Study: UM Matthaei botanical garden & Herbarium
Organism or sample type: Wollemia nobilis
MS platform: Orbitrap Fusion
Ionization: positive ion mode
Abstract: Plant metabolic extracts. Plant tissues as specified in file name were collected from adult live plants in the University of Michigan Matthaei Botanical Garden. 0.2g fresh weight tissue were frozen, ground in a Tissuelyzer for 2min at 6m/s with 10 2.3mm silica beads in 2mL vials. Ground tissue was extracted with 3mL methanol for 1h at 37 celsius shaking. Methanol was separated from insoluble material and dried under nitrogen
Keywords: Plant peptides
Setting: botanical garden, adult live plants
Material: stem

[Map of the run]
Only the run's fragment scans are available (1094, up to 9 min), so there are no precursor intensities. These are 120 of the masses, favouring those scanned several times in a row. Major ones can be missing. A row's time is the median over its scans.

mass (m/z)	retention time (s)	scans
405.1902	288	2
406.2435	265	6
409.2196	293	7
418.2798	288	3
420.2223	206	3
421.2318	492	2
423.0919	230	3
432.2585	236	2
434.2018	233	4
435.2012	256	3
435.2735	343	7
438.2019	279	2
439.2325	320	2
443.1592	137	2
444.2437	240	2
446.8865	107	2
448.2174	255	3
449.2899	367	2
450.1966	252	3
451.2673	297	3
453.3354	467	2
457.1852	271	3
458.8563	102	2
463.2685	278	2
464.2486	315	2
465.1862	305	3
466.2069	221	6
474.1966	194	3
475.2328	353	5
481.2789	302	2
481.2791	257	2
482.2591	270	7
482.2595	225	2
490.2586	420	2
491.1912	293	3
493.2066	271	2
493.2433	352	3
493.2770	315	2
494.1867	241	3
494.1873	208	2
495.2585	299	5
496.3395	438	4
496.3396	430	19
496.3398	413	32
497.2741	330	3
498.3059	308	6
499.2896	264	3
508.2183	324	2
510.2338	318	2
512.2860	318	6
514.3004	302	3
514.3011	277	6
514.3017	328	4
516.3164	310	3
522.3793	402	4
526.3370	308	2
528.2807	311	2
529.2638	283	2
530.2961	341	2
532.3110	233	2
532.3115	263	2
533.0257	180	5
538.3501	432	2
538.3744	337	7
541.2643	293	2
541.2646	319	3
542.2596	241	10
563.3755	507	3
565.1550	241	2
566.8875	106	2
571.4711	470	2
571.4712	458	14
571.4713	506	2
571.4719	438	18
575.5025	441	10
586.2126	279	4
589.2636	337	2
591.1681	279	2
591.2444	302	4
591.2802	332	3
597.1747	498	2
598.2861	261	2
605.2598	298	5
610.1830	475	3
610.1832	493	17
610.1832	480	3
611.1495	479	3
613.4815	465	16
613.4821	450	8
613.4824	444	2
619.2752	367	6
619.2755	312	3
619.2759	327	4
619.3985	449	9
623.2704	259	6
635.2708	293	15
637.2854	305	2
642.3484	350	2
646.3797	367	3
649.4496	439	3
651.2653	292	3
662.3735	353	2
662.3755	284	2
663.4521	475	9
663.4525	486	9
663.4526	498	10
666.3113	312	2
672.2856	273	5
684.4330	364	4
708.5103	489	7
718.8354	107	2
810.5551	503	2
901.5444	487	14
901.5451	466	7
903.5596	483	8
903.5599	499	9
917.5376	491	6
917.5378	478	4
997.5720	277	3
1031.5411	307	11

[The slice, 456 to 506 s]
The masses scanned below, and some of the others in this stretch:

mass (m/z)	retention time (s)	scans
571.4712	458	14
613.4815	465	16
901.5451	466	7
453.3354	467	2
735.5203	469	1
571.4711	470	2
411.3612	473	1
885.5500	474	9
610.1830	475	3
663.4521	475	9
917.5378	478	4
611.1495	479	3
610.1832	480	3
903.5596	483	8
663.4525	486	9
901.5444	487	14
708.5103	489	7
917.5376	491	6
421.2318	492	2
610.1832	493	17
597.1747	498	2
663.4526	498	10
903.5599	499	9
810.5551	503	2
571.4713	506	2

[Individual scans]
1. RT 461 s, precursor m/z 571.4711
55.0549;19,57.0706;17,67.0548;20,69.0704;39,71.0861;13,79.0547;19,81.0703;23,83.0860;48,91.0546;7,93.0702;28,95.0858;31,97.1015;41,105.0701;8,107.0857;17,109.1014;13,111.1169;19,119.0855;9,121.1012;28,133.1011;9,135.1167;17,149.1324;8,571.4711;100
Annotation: Best ion formula, uncertain: C37H63O4+.
Peaks: 571.4711 C37H63O4+ (precursor); 149.1324 C11H17+; 135.1167 C10H15+; 133.1011 C10H13+; 121.1012 C9H13+; 119.0855 C9H11+; 111.1169 C8H15+; 109.1014 C8H13+; 107.0857 C8H11+; 105.0701 C8H9+; 97.1015 C7H13+; 95.0858 C7H11+; 93.0702 C7H9+; 91.0546 C7H7+; 83.0860 C6H11+; 81.0703 C6H9+; 79.0547 C6H7+; 71.0861 C5H11+; 69.0704 C5H9+; 67.0548 C5H7+; 57.0706 C4H9+; 55.0549 C4H7+

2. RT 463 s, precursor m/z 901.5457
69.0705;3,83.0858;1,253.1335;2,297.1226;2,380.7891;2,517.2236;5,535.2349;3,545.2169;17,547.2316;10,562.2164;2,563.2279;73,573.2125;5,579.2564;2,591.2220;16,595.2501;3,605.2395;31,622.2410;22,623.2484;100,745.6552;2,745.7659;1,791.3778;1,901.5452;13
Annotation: [M+H]+ of C55H72N4O7; a weak lead is C=CC1=C(C)C2=NC1=CC1=NC(=C(CC)C1=CO)C=c1[nH]c3c(c1C)C(=O)C(O)(C(=O)OC)C=3C1=NC(=C2)C(C)C1CCC(=O)OCC=C(C)CCCC(C)CCCC(C)CCCC(C)C or something close to it.
Peaks: 901.5452 C55H73N4O7+ (precursor); 623.2484 C35H35N4O7+; 622.2410 C35H34N4O7+•; 605.2395 C35H33N4O6+; 591.2220 C34H31N4O6+; 573.2125 C34H29N4O5+; 563.2279 C33H31N4O5+; 547.2316 C33H31N4O4+; 545.2169 C33H29N4O4+

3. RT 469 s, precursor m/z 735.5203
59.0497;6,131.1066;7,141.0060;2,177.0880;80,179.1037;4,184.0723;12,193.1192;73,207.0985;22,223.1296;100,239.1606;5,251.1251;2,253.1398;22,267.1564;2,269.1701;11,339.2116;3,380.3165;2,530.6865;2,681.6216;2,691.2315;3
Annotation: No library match. No formula scored well. By mass alone: 131.1066 C7H15O2+, 59.0497 C3H7O+.

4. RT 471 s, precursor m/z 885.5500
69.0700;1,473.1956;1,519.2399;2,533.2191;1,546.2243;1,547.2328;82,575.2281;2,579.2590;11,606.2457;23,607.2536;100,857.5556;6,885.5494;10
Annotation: [M+H]+ of C55H72N4O6; a weak lead is Pheophytin-b, C=Cc1c(C)c2cc3nc(c4c5[nH]c(cc6nc(cc1[nH]2)C(C=O)=C6CC)c(C)c5C(=O)C4C(=O)OC)C(CCC(=O)OCC=C(C)CCCC(C)CCCC(C)CCCC(C)C)C3C or something close to it. Likely class: Tetrapyrroles and derivatives.
Peaks: 885.5494 C55H73N4O6+ (precursor); 857.5556 C54H73N4O5+ (CO lost); 607.2536 C35H35N4O6+; 606.2457 C35H34N4O6+•; 579.2590 C34H35N4O5+; 547.2328 C33H31N4O4+

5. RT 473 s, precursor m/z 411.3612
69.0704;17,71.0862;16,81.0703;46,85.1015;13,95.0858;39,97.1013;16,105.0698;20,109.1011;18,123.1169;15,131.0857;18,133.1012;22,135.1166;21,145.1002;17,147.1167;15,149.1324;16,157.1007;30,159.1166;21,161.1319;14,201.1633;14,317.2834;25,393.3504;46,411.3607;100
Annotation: The ion is C29H47O+. Likely class: Steroids and steroid derivatives.
Peaks: 411.3607 C29H47O+ (precursor); 393.3504 C29H45+ (H2O lost); 317.2834 C22H37O+ (C7H10 lost); 201.1633 C15H21+; 161.1319 C12H17+; 159.1166 C12H15+; 157.1007 C12H13+; 149.1324 C11H17+; 147.1167 C11H15+; 145.1002 C11H13+; 135.1166 C10H15+; 133.1012 C10H13+; 131.0857 C10H11+; 123.1169 C9H15+; 109.1011 C8H13+; 105.0698 C8H9+; 97.1013 C7H13+; 95.0858 C7H11+; 85.1015 C6H13+; 81.0703 C6H9+; 71.0862 C5H11+; 69.0704 C5H9+

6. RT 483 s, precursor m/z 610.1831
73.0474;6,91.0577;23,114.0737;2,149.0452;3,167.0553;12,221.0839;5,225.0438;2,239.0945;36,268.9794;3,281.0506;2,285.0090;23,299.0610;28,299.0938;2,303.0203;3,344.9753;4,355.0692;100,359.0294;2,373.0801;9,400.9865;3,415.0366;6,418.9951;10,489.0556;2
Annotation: Reads as siloxane background ion.

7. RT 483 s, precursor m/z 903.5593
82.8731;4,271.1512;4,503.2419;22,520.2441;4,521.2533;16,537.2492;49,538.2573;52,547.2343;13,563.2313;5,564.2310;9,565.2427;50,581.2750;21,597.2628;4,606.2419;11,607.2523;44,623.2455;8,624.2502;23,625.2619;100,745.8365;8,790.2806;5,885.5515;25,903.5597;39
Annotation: [M+H]+ of C55H74N4O7; a weak lead is C=Cc1c(C)c2cc3nc(c4c5nc(cc6[nH]c(cc1[nH]2)c(C)c6CC)C(C)=C5C(=O)OC4(O)C(=O)OC)C(CCC(=O)OCC=C(C)CCCC(C)CCCC(C)CCCC(C)C)C3C or something close to it. Likely class: Tetrapyrroles and derivatives.
Peaks: 903.5597 C55H75N4O7+ (precursor); 885.5515 C55H73N4O6+ (H2O lost); 625.2619 C35H37N4O7+; 607.2523 C35H35N4O6+; 581.2750 C34H37N4O5+; 565.2427 C33H33N4O5+; 547.2343 C33H31N4O4+; 538.2573 C34H36NO5+; 537.2492 C32H33N4O4+; 520.2441 C29H34N3O6+

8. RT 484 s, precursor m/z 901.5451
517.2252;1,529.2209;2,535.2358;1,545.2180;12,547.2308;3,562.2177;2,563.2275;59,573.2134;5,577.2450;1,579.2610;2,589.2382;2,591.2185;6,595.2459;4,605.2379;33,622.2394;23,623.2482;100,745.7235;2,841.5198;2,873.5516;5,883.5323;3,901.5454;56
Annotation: [M+H]+ of C55H72N4O7; a weak lead is C=CC1=C(C)C2=NC1=CC1=NC(=C(CC)C1=CO)C=c1[nH]c3c(c1C)C(=O)C(O)(C(=O)OC)C=3C1=NC(=C2)C(C)C1CCC(=O)OCC=C(C)CCCC(C)CCCC(C)CCCC(C)C or something close to it.
Peaks: 901.5454 C55H73N4O7+ (precursor); 873.5516 C54H73N4O6+ (CO lost); 623.2482 C35H35N4O7+; 622.2394 C35H34N4O7+•; 605.2379 C35H33N4O6+; 573.2134 C34H29N4O5+; 563.2275 C33H31N4O5+; 545.2180 C33H29N4O4+

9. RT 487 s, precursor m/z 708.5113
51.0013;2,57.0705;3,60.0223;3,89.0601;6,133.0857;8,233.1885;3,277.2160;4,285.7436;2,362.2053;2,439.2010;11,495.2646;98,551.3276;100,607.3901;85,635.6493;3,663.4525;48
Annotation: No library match. Ranked ion formulas (unconfirmed): C44H71NO4P+, score 0.11. Mass differences fit C2H7N to 663.4525. By mass alone: 133.0857 C6H13O3+, 89.0601 C4H9O2+.

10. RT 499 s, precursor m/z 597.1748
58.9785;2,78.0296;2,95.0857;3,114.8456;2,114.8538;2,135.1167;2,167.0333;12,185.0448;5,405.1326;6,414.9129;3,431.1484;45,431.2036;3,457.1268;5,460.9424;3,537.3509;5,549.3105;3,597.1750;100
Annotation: Likely formula C34H28O10 ([M+H]+, ion C34H29O10+). Likely class: Flavonoids.
Possible structures for C34H28O10 [M+H]+ (probability): COc1ccc(-c2cc(=O)c3c(O)cc(OC)c(-c4cc(C5CC(=O)c6c(O)cc(OC)cc6O5)ccc4OC)c3o2)cc1 (in silico) 0.18; none of these 0.82
Peaks: 597.1750 C34H29O10+ (precursor); 457.1268 C27H21O7+; 431.1484 C26H23O6+; 405.1326 C24H21O6+; 185.0448 C8H9O5+; 167.0333 C8H7O4+; 135.1167 C10H15+; 95.0857 C7H11+

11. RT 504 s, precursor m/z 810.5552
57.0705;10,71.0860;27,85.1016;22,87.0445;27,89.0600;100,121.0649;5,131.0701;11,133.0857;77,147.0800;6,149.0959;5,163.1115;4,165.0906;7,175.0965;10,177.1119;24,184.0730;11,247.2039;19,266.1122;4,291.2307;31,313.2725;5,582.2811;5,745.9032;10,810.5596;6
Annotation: Likely formula C41H76O14 ([M+NH4]+, ion C41H80NO14+). Likely class: Phenol ethers.
Possible structures for C41H76O14 [M+NH4]+ (probability): CCCCCCCCCc1ccc(OCCOCCOCCOCCOCCOCCOCCOCCOCCOCCOCCOCCOCCO)cc1 0.46; CCCCCCC(C)(C)c1ccc(OCCOCCOCCOCCOCCOCCOCCOCCOCCOCCOCCOCCOCCO)cc1 0.07; CCC(C)CCC(CC)c1ccc(OCCOCCOCCOCCOCCOCCOCCOCCOCCOCCOCCOCCOCCO)cc1 0.05; CCCCCC(C)(CC)c1ccc(OCCOCCOCCOCCOCCOCCOCCOCCOCCOCCOCCOCCOCCO)cc1 0.04; none of these 0.38
Peaks: 810.5596 C41H80NO14+ (precursor); 313.2725 C19H37O3+; 291.2307 C19H31O2+; 177.1119 C8H17O4+; 175.0965 C8H15O4+; 165.0906 C10H13O2+; 163.1115 C11H15O+; 149.0959 C10H13O+; 147.0800 C10H11O+; 133.0857 C6H13O3+; 131.0701 C6H11O3+; 121.0649 C8H9O+; 89.0600 C4H9O2+; 87.0445 C4H7O2+; 85.1016 C6H13+; 71.0860 C5H11+; 57.0705 C4H9+

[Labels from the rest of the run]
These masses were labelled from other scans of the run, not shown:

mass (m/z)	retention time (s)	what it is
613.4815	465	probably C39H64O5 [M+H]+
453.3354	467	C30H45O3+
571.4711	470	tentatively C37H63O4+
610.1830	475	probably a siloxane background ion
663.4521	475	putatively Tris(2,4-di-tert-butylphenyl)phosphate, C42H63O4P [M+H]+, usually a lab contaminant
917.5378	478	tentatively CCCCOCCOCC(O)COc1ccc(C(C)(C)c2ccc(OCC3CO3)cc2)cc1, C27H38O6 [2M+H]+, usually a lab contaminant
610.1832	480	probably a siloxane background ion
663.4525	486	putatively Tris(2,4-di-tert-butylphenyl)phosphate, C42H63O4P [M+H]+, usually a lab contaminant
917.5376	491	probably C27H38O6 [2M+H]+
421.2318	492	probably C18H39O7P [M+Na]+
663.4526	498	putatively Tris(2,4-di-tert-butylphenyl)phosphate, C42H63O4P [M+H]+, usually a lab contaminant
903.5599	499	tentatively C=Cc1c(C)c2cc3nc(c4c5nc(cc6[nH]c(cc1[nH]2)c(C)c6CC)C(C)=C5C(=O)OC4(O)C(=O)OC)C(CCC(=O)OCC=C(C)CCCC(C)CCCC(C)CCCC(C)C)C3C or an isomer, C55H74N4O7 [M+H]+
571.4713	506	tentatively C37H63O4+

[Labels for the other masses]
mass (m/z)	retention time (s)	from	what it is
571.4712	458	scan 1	tentatively C37H63O4+
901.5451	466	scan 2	tentatively C=CC1=C(C)C2=NC1=CC1=NC(=C(CC)C1=CO)C=c1[nH]c3c(c1C)C(=O)C(O)(C(=O)OC)C=3C1=NC(=C2)C(C)C1CCC(=O)OCC=C(C)CCCC(C)CCCC(C)CCCC(C)C or an isomer, C55H72N4O7 [M+H]+
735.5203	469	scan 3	not assigned
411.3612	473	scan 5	C29H47O+
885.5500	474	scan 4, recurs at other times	tentatively Pheophytin-b or an isomer, C55H72N4O6 [M+H]+ (perhaps background, or a peak's tail)
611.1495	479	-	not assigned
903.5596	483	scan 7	tentatively C=Cc1c(C)c2cc3nc(c4c5nc(cc6[nH]c(cc1[nH]2)c(C)c6CC)C(C)=C5C(=O)OC4(O)C(=O)OC)C(CCC(=O)OCC=C(C)CCCC(C)CCCC(C)CCCC(C)C)C3C or an isomer, C55H74N4O7 [M+H]+
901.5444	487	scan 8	tentatively C=CC1=C(C)C2=NC1=CC1=NC(=C(CC)C1=CO)C=c1[nH]c3c(c1C)C(=O)C(O)(C(=O)OC)C=3C1=NC(=C2)C(C)C1CCC(=O)OCC=C(C)CCCC(C)CCCC(C)CCCC(C)C or an isomer, C55H72N4O7 [M+H]+
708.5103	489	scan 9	not assigned
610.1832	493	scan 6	probably a siloxane background ion
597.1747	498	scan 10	probably C34H28O10 [M+H]+
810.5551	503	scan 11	probably C41H76O14 [M+NH4]+